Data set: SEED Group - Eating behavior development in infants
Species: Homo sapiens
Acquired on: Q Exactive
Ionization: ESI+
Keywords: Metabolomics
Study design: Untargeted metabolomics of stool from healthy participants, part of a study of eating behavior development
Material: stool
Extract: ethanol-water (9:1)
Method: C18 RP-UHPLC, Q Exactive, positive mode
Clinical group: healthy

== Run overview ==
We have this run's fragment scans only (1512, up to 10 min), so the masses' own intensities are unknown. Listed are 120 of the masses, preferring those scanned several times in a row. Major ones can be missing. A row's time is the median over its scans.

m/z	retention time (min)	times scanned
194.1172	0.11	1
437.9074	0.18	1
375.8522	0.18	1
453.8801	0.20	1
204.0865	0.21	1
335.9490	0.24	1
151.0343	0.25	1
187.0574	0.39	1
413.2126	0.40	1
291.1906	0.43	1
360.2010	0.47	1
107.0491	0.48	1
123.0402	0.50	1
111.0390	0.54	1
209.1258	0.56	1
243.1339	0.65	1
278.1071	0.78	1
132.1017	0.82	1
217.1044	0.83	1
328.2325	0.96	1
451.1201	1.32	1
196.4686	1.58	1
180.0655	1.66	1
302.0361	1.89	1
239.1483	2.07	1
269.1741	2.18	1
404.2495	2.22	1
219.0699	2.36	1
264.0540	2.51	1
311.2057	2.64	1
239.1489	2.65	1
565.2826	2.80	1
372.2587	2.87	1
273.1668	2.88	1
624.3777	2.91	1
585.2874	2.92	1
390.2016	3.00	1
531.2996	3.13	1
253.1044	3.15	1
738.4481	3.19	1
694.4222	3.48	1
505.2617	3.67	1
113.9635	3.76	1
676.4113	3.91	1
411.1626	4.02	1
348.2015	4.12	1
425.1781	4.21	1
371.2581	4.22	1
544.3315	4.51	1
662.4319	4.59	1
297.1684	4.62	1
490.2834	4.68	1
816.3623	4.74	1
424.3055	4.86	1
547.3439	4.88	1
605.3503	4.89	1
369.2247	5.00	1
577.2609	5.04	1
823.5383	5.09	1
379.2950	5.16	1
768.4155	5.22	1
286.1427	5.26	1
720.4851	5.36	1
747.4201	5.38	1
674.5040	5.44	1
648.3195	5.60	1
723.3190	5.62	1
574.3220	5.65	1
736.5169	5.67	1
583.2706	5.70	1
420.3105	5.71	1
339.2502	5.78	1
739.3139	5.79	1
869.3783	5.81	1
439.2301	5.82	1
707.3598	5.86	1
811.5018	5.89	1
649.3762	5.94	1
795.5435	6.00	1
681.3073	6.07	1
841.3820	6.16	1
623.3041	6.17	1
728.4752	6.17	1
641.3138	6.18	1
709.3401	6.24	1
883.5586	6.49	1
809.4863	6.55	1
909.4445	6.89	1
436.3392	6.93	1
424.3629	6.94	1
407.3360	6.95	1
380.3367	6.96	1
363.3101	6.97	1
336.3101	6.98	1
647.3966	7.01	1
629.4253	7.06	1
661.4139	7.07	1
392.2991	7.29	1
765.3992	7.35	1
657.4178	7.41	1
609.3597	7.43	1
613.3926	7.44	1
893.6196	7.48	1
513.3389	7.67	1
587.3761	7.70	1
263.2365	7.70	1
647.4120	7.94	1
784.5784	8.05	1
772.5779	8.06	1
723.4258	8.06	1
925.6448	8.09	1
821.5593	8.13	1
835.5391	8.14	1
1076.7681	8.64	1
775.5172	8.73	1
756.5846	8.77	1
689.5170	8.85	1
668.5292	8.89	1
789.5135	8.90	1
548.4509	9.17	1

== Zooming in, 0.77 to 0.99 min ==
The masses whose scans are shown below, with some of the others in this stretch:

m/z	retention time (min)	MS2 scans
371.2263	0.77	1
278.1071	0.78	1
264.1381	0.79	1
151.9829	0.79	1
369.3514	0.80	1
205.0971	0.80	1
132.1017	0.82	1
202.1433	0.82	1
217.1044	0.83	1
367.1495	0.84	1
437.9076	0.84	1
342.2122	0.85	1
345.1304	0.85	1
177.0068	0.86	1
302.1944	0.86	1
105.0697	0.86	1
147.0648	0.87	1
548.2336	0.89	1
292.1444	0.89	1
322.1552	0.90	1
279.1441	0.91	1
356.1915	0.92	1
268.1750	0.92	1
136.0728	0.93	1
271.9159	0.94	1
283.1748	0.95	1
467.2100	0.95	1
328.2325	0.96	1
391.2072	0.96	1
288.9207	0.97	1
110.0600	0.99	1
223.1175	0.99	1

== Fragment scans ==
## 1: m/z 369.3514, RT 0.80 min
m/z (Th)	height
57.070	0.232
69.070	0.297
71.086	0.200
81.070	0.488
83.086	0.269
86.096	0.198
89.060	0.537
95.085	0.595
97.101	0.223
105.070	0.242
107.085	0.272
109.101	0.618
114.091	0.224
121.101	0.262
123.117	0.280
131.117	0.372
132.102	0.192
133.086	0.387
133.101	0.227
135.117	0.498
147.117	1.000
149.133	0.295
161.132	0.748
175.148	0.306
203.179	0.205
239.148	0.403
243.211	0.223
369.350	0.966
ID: Small ions: 161.132 C12H17+, 147.117 C11H15+, 109.101 C8H13+, 95.085 C7H11+, 89.060 C4H9O2+.

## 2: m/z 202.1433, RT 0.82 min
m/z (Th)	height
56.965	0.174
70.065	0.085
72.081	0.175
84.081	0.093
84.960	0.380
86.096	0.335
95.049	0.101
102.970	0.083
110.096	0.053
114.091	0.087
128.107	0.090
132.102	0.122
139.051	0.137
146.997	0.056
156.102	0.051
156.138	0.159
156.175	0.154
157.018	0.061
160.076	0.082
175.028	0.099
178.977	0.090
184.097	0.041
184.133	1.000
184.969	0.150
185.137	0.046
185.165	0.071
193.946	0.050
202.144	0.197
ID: Neutral losses: H2O to 184.133, CH2O2 to 156.138. Best ion formula, uncertain: C10H20NO3+.

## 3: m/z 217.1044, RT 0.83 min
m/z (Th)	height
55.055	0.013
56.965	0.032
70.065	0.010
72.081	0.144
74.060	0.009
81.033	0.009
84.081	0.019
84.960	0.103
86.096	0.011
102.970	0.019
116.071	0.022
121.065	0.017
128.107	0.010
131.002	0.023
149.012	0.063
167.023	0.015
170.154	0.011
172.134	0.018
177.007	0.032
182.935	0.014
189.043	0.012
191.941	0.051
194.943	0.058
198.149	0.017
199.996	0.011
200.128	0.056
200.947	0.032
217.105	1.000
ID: Reads as inorganic or metal-containing ion. This scan alone may not settle the call.

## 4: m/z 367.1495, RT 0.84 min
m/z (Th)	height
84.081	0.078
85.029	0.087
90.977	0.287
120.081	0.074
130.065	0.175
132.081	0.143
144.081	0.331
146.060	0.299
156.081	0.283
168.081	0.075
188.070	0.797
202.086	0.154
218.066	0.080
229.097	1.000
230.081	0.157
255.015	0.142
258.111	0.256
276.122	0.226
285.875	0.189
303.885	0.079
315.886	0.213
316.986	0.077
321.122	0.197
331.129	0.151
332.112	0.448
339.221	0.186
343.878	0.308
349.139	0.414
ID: Neutral losses: H2O to 349.139, H2O + NH3 to 332.112, 2 H2O to 331.129. Fragment formulas: 332.112 C17H18NO6+, 229.097 C13H13N2O2+, 188.070 C11H10NO2+. [M+H]+ of C17H22N2O7; probably 1-beta-D-Glucopyranosyl-L-tryptophan, NC(Cc1cn(C2OC(CO)C(O)C(O)C2O)c2ccccc12)C(=O)O or a near isomer.

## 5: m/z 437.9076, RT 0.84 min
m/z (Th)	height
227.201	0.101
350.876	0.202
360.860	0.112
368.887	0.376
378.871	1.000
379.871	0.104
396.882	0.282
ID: Reads as inorganic or metal-containing ion.

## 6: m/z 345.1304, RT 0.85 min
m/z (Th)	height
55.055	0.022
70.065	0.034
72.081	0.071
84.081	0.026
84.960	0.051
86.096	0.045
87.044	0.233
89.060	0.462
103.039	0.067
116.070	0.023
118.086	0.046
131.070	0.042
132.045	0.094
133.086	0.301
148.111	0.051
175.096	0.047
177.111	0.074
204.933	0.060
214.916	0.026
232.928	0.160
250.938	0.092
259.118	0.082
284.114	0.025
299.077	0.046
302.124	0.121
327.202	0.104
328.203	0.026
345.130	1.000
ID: Neutral losses: HNCO to 302.124. Small ions: 148.111 C10H14N+, 103.039 C4H7O3+, 89.060 C4H9O2+, 87.044 C4H7O2+, 72.081 C4H10N+. Formula candidates: C14H21N2O8+ 0.16.

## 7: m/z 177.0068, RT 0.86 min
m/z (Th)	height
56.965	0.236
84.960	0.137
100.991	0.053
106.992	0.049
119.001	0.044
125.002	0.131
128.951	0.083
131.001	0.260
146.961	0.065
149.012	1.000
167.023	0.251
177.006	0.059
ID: Reads as metal adduct ion.

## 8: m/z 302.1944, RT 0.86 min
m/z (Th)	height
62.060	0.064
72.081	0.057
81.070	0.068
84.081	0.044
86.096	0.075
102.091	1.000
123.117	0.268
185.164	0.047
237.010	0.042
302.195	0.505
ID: [M+H]+ of C15H27NO5; best candidate, uncertain: CC1(C)CC(OC(=O)CCC(=O)O)CC(C)(C)N1CCO.
Candidates for C15H27NO5 [M+H]+, with the chance of each: 0.63 CC1(C)CC(OC(=O)CCC(=O)O)CC(C)(C)N1CCO | 0.05 CC1(C)CC(O)CC(C)(C)N1CCOC(=O)CCC(=O)O | 0.04 CCON1C(C)(C)CC(OC(=O)CCC(=O)O)CC1(C)C | 0.03 CC(O)N1C(C)(C)CC(OC(=O)CCC(=O)O)CC1(C)C | 0.25 other

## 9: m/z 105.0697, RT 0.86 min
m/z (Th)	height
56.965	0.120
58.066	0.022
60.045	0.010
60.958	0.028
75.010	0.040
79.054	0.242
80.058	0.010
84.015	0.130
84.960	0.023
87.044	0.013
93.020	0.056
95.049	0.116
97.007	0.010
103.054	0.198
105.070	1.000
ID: The ion is C8H9+.

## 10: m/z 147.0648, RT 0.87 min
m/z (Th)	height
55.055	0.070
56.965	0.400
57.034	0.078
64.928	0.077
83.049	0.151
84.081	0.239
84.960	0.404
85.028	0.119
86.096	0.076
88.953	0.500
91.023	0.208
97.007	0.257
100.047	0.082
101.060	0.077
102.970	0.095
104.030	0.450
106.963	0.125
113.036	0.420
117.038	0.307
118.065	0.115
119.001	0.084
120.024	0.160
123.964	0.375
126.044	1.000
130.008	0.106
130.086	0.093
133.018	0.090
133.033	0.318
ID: Neutral losses: CH2O2 + H2O to 83.049. Small ions: 101.060 C5H9O2+, 85.028 C4H5O2+, 84.081 C5H10N+, 83.049 C5H7O+, 57.034 C3H5O+.

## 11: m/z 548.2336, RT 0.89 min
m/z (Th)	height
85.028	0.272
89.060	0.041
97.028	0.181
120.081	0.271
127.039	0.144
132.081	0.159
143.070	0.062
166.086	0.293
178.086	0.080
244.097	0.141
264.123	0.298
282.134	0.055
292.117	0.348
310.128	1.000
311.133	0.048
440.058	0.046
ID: Assigned product ions: 310.128 C15H20NO6+, 292.117 C15H18NO5+. Best ion formula, uncertain: C24H38NO13+.

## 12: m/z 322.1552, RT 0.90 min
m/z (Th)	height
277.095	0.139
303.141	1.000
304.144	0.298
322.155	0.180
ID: Best ion formula, uncertain: C12H26NaO8+. What was isolated is the M+1 isotope of that ion.

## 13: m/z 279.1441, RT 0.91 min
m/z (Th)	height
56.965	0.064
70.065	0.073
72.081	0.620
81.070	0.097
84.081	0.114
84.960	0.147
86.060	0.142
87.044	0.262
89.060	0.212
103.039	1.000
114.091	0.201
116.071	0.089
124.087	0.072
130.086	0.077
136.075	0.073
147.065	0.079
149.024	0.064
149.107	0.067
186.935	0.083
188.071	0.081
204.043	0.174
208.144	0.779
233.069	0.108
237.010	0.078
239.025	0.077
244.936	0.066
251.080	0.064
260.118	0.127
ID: Small ions: 103.039 C4H7O3+, 89.060 C4H9O2+, 87.044 C4H7O2+, 86.060 C4H8NO+, 72.081 C4H10N+. Formula candidates: C13H19N4O3+ 0.09.

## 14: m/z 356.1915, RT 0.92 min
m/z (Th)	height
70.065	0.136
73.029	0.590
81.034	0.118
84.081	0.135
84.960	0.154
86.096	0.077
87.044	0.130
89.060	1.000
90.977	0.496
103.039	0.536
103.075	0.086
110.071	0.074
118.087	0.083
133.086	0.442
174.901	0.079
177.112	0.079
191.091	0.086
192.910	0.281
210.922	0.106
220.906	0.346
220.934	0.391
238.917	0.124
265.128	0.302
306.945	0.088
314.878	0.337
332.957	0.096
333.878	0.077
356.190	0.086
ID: Neutral losses: C3H9NO2 to 265.128. Fragment formulas: 265.128 C11H21O7+, 103.039 C4H7O3+, 89.060 C4H9O2+, 87.044 C4H7O2+, 81.034 C5H5O+, 73.029 C3H5O2+. Best ion formula, uncertain: C14H30NO9+.
Candidates for C14H26O9 [M+NH4]+, with the chance of each: 0.11 CCOC(=O)COCCOCCOCCOCCOCC(=O)O | 0.89 other

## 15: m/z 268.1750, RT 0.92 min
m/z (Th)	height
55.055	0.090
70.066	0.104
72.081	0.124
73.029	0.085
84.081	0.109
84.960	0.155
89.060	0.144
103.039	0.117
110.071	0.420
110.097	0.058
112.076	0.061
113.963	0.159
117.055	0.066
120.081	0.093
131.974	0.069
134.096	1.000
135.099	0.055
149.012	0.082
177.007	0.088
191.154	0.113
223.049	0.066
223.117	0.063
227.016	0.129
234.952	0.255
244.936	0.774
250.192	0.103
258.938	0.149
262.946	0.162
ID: Best ion formula, uncertain: C11H26NO6+. Another ion of the same compound would help confirm this.

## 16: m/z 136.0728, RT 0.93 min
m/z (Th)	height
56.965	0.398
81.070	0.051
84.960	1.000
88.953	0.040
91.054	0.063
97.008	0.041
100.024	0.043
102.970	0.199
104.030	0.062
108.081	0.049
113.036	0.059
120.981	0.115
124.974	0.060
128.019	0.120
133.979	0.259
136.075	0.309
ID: Best ion formula, uncertain: C6H11NNaO+. Another ion of the same compound would help confirm this. Much of the strong signal is not assigned to this ion.

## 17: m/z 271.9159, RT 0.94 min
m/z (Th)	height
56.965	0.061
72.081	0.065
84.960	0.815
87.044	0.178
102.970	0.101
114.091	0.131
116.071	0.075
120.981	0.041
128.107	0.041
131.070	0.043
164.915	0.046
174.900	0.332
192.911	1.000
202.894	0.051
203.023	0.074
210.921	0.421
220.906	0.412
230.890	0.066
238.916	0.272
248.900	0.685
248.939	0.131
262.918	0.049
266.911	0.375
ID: Reads as inorganic or metal-containing ion.

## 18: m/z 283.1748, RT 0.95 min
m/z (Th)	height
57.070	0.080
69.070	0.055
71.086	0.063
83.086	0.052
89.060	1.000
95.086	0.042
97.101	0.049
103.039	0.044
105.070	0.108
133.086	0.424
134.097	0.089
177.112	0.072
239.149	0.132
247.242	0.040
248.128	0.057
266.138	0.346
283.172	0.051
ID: [M+H]+ of C12H26O7, probably Hexaethylene glycol, OCCOCCOCCOCCOCCOCCO. Likely class: Organooxygen compounds.
Candidates for C12H26O7 [M+H]+, with the chance of each: 0.77 Hexaethylene glycol, OCCOCCOCCOCCOCCOCCO | 0.23 other

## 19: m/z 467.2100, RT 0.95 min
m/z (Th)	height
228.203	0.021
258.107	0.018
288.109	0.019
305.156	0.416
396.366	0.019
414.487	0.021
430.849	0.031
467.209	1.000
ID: Neutral losses: C6H10O5 to 305.156. Best ion formula, uncertain: C18H36NaO12+. This scan alone may not settle the call.
Candidates for C18H36O12 [M+Na]+, with the chance of each: 0.10 OCCOCCOCCOCCOCCOCCOC1OC(CO)C(O)C(O)C1O (in silico) | 0.90 other

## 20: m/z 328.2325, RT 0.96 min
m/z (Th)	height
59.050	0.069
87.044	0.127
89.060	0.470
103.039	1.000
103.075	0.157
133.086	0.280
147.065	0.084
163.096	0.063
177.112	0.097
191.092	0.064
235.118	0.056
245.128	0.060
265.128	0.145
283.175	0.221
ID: Neutral losses: C2H7N to 283.175. Fragment formulas: 283.175 C12H27O7+, 103.039 C4H7O3+, 89.060 C4H9O2+. Ion C14H34NO7+, likely [M+NH4]+ of C14H30O7; structure open. Likely class: Organooxygen compounds.

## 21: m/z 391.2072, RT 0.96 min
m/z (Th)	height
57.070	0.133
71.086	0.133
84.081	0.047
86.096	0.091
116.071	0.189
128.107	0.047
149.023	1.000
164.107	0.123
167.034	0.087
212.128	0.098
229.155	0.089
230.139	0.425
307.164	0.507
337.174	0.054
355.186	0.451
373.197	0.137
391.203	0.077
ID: Neutral losses: H2O to 373.197, 2 H2O to 355.186. Ion C17H31N2O8+, likely [M+H]+ of C17H30N2O8; structure open. Likely class: Carboxylic acids and derivatives. This scan alone may not settle the call.
Candidates for C17H30N2O8 [M+H]+, with the chance of each: 0.13 CC(C)CC(NCC(=O)C(O)C(O)C(O)CO)C(=O)N1CCCC1C(=O)O (in silico) | 0.87 other

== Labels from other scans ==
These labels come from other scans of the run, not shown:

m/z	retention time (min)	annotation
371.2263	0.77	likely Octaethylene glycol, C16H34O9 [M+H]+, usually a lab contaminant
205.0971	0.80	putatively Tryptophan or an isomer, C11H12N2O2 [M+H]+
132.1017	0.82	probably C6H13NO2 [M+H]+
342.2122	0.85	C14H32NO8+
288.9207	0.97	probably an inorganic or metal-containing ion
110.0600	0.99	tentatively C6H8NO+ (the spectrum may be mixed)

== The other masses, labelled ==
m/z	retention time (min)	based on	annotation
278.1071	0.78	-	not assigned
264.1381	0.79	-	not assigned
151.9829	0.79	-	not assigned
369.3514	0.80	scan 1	not assigned
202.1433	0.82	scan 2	tentatively C10H20NO3+
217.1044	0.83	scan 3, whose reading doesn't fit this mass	not assigned
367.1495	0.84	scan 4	likely 1-beta-D-Glucopyranosyl-L-tryptophan or an isomer, C17H22N2O7 [M+H]+
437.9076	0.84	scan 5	probably an inorganic or metal-containing ion
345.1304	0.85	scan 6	not assigned
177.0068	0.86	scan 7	probably a metal adduct ion
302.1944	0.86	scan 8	tentatively CC1(C)CC(OC(=O)CCC(=O)O)CC(C)(C)N1CCO, C15H27NO5 [M+H]+, usually a lab contaminant
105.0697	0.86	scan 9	probably C8H9+
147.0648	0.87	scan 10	not assigned
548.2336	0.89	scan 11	tentatively C24H38NO13+
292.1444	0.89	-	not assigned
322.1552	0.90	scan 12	perhaps an isotope peak of C12H26NaO8+
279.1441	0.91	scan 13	not assigned
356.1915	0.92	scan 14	tentatively C14H30NO9+
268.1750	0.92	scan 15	tentatively C11H26NO6+
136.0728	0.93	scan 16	tentatively C6H11NNaO+ (the spectrum may be mixed)
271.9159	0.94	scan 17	probably an inorganic or metal-containing ion
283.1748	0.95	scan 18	likely Hexaethylene glycol, C12H26O7 [M+H]+, usually a lab contaminant
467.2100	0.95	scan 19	tentatively C18H36NaO12+
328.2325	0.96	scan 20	probably C14H30O7 [M+NH4]+
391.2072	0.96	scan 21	probably C17H30N2O8 [M+H]+
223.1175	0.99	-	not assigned